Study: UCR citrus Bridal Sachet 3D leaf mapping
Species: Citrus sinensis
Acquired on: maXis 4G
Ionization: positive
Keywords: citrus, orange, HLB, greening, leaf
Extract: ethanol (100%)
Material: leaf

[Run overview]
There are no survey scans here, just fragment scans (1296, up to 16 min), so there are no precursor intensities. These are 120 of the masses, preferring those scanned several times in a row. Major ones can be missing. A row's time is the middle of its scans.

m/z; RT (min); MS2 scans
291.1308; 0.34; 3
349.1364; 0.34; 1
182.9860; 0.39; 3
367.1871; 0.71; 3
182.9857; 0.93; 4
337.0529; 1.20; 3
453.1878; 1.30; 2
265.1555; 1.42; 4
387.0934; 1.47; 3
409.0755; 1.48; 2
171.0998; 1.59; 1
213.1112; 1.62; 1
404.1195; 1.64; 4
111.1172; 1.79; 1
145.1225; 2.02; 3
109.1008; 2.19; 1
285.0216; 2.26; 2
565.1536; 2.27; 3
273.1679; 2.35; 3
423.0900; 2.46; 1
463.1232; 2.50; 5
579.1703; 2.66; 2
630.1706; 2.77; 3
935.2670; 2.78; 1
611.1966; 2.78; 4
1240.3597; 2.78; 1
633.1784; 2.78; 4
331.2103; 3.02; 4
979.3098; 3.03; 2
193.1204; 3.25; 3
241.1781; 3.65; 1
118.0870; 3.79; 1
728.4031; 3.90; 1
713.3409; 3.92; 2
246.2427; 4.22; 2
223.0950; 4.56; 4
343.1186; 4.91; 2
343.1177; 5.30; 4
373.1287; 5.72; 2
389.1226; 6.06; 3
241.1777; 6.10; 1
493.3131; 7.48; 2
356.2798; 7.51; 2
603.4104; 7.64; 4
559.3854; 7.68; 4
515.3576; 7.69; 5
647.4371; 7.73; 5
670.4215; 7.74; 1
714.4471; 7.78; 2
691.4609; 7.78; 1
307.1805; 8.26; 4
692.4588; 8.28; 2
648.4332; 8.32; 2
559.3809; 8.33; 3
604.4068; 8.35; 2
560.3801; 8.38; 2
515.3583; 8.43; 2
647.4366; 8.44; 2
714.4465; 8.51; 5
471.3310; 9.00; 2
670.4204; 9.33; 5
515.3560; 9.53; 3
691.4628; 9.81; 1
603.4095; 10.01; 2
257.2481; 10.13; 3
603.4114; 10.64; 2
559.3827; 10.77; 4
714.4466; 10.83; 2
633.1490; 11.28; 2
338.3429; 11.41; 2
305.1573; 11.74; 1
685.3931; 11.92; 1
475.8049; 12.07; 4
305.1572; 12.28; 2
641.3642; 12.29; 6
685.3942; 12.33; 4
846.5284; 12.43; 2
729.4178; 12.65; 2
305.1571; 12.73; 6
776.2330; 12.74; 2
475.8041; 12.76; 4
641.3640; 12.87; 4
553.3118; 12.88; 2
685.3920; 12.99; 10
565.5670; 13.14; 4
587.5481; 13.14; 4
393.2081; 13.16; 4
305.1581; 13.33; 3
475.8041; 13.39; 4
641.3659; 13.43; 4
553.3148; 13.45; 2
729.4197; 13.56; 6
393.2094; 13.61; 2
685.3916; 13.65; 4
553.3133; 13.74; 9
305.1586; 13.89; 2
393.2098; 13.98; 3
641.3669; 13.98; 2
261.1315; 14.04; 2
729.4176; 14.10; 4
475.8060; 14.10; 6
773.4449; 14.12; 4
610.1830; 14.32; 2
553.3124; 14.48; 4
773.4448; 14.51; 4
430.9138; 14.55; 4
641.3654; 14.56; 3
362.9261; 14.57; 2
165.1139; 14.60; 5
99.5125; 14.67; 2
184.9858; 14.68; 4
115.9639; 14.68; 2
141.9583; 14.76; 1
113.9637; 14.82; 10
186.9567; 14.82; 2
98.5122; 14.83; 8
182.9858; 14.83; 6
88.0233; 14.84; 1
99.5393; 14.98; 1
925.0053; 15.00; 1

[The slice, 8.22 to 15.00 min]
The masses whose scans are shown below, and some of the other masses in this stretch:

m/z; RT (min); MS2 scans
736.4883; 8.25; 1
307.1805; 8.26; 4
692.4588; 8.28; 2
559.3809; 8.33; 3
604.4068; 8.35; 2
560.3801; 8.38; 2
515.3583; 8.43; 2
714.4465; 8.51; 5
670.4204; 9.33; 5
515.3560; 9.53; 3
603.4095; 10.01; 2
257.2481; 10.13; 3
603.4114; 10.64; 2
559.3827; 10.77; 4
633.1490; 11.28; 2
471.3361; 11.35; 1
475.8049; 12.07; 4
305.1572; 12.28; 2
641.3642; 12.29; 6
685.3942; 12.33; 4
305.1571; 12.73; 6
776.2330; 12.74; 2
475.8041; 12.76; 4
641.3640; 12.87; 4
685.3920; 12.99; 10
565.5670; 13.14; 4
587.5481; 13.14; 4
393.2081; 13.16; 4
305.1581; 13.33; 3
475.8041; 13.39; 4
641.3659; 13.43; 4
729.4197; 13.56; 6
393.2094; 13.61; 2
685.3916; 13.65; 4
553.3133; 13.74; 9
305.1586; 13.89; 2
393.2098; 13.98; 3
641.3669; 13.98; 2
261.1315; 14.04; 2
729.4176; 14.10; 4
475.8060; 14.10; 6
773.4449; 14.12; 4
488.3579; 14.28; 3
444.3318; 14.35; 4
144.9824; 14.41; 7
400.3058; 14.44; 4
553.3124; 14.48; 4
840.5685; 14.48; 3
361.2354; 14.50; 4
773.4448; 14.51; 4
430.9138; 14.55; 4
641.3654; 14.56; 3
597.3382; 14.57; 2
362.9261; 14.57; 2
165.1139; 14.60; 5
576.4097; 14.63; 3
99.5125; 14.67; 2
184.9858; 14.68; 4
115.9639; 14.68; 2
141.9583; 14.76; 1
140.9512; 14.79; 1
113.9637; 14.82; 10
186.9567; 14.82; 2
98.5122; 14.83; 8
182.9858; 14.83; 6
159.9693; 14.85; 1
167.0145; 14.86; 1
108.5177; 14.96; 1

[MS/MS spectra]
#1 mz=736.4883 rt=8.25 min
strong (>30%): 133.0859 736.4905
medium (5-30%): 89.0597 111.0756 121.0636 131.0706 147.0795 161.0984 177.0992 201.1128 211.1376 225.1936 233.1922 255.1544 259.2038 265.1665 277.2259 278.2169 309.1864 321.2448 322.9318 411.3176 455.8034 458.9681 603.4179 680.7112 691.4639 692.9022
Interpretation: Precursor loses CH3NO to 691.4639. Fragments with one fitting formula: 89.0597 C4H9O2+. Possible markers: 89.0597 (polyethylene glycol unit). No confident formula. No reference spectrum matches.

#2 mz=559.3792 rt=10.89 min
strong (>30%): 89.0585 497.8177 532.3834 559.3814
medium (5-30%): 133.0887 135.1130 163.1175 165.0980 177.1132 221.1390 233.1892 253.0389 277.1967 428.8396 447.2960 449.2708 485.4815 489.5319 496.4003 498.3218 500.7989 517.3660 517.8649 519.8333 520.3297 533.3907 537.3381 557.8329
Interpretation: Ion formula probably C30H55O9+. A better scan would help confirm this.

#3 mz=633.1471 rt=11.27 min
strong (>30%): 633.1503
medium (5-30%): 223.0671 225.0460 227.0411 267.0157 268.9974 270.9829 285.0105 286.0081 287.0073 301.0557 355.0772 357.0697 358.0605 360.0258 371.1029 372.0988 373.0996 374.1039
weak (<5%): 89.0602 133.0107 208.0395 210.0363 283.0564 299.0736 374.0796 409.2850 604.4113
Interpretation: Fragments with one fitting formula: 89.0602 C4H9O2+. Possible markers: 89.0602 (polyethylene glycol unit). No confident formula. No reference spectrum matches.

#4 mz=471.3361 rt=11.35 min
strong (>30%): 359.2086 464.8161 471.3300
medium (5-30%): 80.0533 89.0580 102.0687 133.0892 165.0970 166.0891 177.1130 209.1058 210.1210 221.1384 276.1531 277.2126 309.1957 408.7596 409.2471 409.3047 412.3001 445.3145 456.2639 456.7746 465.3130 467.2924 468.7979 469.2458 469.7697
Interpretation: Ion formula probably C26H47O7+. A better scan would help confirm this.

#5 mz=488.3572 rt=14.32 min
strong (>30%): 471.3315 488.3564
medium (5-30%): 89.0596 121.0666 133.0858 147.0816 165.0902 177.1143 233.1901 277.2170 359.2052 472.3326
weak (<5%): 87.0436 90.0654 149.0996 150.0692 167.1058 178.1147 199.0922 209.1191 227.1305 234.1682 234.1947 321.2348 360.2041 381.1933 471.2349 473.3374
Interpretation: [M+NH4]+ of C26H46O7, probably CC(C)(C)CC(C)(C)c1ccc(OCCOCCOCCOCCOCCOCCO)cc1. Confidence 0.76. Class: Benzene and substituted derivatives.
Ranked candidates for C26H46O7 [M+NH4]+: 0.76 CC(C)(C)CC(C)(C)c1ccc(OCCOCCOCCOCCOCCOCCO)cc1; 0.24 none of these
Peak assignments: 165.0902 C10H13O2+; 359.2052 C18H31O7+ (*c1ccc(OCCOCCOCCOCCOCCOCCO)cc1); 471.3315 C26H47O7+; 488.3564 precursor

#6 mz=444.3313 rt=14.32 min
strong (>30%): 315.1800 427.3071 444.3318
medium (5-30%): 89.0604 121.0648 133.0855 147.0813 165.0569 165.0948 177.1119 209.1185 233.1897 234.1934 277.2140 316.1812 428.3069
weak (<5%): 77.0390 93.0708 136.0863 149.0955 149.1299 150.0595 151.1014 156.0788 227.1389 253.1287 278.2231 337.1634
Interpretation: [M+NH4]+ of C24H42O6, probably CC(C)(C)CC(C)(C)c1ccc(OCCOCCOCCOCCOCCO)cc1. Confidence 0.73.
Ranked candidates for C24H42O6 [M+NH4]+: 0.73 CC(C)(C)CC(C)(C)c1ccc(OCCOCCOCCOCCOCCO)cc1; 0.05 CCCCCC(C)(C)c1ccc(OCCOCCOCCOCCOCCO)cc1; 0.22 none of these
Peak assignments: 121.0648 C8H9O+; 147.0813 C10H11O+; 315.1800 C16H27O6+ (*c1ccc(OCCOCCOCCOCCOCCO)cc1); 427.3071 C24H43O6+; 444.3318 precursor

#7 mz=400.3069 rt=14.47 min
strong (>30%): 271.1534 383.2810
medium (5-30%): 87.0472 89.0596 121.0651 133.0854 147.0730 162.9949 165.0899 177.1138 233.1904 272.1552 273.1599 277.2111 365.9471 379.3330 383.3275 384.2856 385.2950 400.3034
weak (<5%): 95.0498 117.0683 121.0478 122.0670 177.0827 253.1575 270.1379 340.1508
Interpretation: [M+NH4]+ of C22H38O5; best candidate, uncertain: Triton X-45(n=4), CC(C)(C)CC(C)(C)c1ccc(OCCOCCOCCOCCO)cc1. Confidence 0.63.
Ranked candidates for C22H38O5 [M+NH4]+: 0.63 Triton X-45(n=4), CC(C)(C)CC(C)(C)c1ccc(OCCOCCOCCOCCO)cc1; 0.03 CCCCCC(C)(C)c1ccc(OCCOCCOCCOCCO)cc1; 0.34 none of these
Peak assignments: 95.0498 C6H7O+; 117.0683 C9H9+; 121.0478 C4H9O4+; 121.0651 C8H9O+; 165.0899 C10H13O2+; 271.1534 C14H23O5+; 383.2810 C22H39O5+; 400.3034 precursor

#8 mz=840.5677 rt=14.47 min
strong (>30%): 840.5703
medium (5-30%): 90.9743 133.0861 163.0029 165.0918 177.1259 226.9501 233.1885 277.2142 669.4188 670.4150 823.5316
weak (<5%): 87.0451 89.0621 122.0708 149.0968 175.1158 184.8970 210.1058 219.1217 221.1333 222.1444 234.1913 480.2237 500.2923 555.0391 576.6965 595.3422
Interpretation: Ion C42H82NO15+, likely [M+NH4]+ of C42H78O15; structure open. A better scan would help confirm this. Confidence 0.87.
Ranked candidates for C42H78O15 [M+NH4]+: 0.30 Triton X-100.14, CC(C)(C)CC(C)(C)c1ccc(OCCOCCOCCOCCOCCOCCOCCOCCOCCOCCOCCOCCOCCOCCO)cc1; 0.09 CCCCCCCCc1ccc(OCCOCCOCCOCCOCCOCCOCCOCCOCCOCCOCCOCCOCCOCCO)cc1; 0.61 none of these
Peak assignments: 87.0451 C4H7O2+; 149.0968 C10H13O+; 165.0918 C10H13O2+; 177.1259 C12H17O+; 219.1217 C10H19O5+; 221.1333 C17H17+; 277.2142 C18H29O2+; 480.2237 C17H38NO14+; 823.5316 C42H79O15+; 840.5703 precursor

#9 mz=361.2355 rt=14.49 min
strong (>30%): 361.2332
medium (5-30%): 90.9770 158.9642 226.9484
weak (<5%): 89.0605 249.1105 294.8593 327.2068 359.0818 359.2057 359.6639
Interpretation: Ion formula probably C20H34NaO4+. A better scan would help confirm this.

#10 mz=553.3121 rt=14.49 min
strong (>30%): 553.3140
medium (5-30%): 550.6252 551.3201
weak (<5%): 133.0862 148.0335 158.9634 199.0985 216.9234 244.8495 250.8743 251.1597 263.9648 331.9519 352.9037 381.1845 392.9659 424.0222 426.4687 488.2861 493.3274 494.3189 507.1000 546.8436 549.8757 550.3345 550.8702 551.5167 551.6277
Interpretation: Ion formula probably C28H50KO8+. Another ion of the same compound would help confirm this.

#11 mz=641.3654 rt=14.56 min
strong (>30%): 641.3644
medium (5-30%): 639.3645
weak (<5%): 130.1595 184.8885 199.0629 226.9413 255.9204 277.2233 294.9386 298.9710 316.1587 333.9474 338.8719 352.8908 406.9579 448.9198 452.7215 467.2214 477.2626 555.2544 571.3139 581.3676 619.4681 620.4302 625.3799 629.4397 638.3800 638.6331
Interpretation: Composition C32H58KO10+; not identified further. Another ion of the same compound would help confirm this.

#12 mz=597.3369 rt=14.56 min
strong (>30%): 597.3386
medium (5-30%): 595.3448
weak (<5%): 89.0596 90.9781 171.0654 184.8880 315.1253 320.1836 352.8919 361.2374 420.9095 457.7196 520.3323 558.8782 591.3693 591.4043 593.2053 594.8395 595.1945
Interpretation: Composition C30H54KO9+; not identified further. Another ion of the same compound would help confirm this.

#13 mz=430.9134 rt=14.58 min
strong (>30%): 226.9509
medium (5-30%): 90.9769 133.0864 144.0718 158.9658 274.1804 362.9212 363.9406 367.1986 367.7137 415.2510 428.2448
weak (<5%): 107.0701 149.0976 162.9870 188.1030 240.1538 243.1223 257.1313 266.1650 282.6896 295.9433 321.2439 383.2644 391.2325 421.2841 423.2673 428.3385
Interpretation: Likely salt cluster ion. A better scan would help confirm this. Confidence 0.77.

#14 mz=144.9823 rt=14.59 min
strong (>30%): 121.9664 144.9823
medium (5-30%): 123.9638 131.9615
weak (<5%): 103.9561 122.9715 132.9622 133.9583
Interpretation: Likely inorganic or metal-containing ion. Confidence 0.80.

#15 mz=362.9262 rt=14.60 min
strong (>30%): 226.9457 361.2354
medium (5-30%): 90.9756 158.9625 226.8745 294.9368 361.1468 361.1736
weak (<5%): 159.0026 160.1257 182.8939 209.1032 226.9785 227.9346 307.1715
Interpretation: Likely salt cluster ion. A better scan would help confirm this. Confidence 0.78.

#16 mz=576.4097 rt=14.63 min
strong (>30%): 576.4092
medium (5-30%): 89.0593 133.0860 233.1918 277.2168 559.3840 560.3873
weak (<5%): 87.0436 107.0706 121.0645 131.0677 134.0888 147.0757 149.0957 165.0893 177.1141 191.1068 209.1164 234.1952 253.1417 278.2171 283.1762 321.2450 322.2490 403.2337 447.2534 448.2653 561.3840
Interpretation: Ion formula probably C30H58NO9+. Confidence 0.58.
Ranked candidates for C30H54O9 [M+NH4]+: 0.29 CCCCCCCCc1ccc(OCCOCCOCCOCCOCCOCCOCCOCCO)cc1; 0.71 none of these
Peak assignments: 89.0593 C4H9O2+; 121.0645 C8H9O+; 165.0893 C10H13O2+; 277.2168 C18H29O2+; 447.2534 C22H39O9+; 559.3840 C30H55O9+; 576.4092 precursor

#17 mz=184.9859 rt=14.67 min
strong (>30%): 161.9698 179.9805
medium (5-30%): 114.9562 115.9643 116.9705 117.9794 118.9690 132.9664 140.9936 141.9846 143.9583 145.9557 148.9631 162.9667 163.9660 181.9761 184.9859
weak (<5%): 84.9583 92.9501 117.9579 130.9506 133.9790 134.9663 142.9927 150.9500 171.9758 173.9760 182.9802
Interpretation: Likely inorganic or metal-containing ion. Confidence 0.80.

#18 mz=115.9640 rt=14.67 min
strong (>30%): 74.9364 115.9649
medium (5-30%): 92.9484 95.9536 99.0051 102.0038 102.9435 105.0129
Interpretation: Likely inorganic or metal-containing ion. A better scan would help confirm this. Confidence 0.78.

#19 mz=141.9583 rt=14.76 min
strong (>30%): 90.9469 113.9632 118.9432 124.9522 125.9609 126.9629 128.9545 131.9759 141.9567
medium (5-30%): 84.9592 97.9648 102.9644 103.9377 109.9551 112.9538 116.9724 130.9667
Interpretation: Likely inorganic or metal-containing ion. A better scan would help confirm this. Confidence 0.78.

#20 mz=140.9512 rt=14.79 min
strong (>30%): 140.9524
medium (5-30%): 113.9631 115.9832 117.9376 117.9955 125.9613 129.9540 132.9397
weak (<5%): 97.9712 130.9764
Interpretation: Likely inorganic or metal-containing ion. A better scan would help confirm this. Confidence 0.58.

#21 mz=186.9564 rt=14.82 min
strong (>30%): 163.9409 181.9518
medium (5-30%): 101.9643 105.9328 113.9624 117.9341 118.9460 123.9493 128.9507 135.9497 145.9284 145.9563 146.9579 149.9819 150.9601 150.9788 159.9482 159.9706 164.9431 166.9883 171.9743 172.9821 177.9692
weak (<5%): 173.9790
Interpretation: Likely inorganic or metal-containing ion. Confidence 0.80.

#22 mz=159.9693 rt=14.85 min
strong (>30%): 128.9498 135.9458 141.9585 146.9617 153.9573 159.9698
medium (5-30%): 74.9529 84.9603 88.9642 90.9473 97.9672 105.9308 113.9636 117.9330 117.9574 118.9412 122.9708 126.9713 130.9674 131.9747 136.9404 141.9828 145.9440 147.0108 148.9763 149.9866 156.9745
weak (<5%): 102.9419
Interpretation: Likely inorganic or metal-containing ion. A better scan would help confirm this. Confidence 0.78.

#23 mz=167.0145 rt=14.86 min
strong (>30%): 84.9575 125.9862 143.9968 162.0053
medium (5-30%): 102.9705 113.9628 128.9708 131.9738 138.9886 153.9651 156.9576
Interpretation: Reads as manganese adduct ion (MnC6H10NO+). Confidence 0.63.

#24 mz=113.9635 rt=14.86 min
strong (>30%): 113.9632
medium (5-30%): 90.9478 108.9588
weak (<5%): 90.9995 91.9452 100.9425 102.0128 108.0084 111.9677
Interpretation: Likely inorganic or metal-containing ion. Confidence 0.80.

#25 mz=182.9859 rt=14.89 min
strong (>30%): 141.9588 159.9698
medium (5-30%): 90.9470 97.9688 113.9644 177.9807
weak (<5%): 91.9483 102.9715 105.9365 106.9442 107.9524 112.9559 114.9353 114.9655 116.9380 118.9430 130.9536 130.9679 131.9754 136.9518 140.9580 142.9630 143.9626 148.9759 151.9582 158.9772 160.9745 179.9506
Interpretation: Likely inorganic or metal-containing ion. Confidence 0.80.

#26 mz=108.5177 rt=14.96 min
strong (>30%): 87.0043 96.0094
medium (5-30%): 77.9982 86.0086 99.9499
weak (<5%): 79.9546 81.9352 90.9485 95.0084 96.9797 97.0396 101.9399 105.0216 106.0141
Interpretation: Likely inorganic or metal-containing ion. A better scan would help confirm this. Confidence 0.75.

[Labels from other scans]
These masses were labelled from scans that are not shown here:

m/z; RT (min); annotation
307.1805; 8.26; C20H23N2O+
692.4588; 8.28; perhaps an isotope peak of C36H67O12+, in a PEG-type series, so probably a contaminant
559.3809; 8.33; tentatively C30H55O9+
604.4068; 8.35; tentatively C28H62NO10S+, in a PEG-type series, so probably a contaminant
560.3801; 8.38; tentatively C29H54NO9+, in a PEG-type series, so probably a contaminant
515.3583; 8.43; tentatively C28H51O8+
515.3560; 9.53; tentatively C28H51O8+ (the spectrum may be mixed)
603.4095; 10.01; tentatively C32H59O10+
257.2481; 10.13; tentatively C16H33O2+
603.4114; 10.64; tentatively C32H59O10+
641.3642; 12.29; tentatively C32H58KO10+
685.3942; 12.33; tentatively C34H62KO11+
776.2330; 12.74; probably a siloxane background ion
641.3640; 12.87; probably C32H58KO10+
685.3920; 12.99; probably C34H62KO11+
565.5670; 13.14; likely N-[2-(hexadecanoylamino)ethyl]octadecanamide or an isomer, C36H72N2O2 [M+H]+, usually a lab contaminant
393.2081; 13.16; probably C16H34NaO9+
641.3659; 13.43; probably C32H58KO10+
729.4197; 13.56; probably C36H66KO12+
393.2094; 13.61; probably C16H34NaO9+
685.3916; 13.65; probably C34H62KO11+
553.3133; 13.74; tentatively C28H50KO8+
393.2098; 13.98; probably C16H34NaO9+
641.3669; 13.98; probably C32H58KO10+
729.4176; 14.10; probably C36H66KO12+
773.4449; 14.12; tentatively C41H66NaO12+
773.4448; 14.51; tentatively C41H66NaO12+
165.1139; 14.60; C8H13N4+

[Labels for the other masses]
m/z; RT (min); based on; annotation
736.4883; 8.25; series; probably a PEG-type polymer or detergent, in a series with steps of C2H4O
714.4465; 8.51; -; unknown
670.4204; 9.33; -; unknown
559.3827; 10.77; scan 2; tentatively C30H55O9+
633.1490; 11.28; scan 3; unknown
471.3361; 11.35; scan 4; tentatively C26H47O7+
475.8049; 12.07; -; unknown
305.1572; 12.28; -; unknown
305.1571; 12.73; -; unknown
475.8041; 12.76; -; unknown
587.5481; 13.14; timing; probably [M+Na]+ of the molecule that gives 565.5670 (likely N-[2-(hexadecanoylamino)ethyl]octadecanamide or an isomer), usually a lab contaminant
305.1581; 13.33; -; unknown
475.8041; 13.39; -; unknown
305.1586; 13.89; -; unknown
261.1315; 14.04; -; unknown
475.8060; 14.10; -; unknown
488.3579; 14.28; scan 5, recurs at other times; likely CC(C)(C)CC(C)(C)c1ccc(OCCOCCOCCOCCOCCOCCO)cc1, C26H46O7 [M+NH4]+, usually a lab contaminant (perhaps background, or a peak's tail)
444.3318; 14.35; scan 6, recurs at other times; likely CC(C)(C)CC(C)(C)c1ccc(OCCOCCOCCOCCOCCO)cc1, C24H42O6 [M+NH4]+, usually a lab contaminant (perhaps background, or a peak's tail)
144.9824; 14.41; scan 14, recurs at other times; probably an inorganic or metal-containing ion (perhaps background, or a peak's tail)
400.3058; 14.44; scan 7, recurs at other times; tentatively Triton X-45(n=4), C22H38O5 [M+NH4]+, usually a lab contaminant (perhaps background, or a peak's tail)
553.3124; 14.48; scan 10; tentatively C28H50KO8+
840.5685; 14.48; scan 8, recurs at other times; probably C42H78O15 [M+NH4]+ (perhaps background, or a peak's tail)
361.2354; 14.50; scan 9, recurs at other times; tentatively C20H34NaO4+ (perhaps background, or a peak's tail)
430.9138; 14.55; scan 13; probably a salt cluster ion
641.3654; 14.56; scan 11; probably C32H58KO10+
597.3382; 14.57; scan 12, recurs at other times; probably C30H54KO9+ (perhaps background, or a peak's tail)
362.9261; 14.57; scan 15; probably a salt cluster ion
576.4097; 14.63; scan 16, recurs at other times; tentatively C30H58NO9+ (perhaps background, or a peak's tail)
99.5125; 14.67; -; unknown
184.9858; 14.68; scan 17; probably an inorganic or metal-containing ion
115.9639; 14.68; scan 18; probably an inorganic or metal-containing ion
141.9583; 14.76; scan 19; probably an inorganic or metal-containing ion
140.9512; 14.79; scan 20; probably an inorganic or metal-containing ion
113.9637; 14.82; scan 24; probably an inorganic or metal-containing ion
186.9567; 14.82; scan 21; probably an inorganic or metal-containing ion
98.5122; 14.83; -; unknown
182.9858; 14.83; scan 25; probably an inorganic or metal-containing ion
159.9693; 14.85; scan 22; probably an inorganic or metal-containing ion
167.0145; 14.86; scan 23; probably a manganese adduct ion
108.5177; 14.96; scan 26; probably an inorganic or metal-containing ion

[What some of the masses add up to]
- At 13.14 min, 2 masses probably come from one molecule, likely N-[2-(hexadecanoylamino)ethyl]octadecanamide or an isomer (C36H72N2O2), usually a lab contaminant: 565.5670 [M+H]+ and 587.5481 [M+Na]+.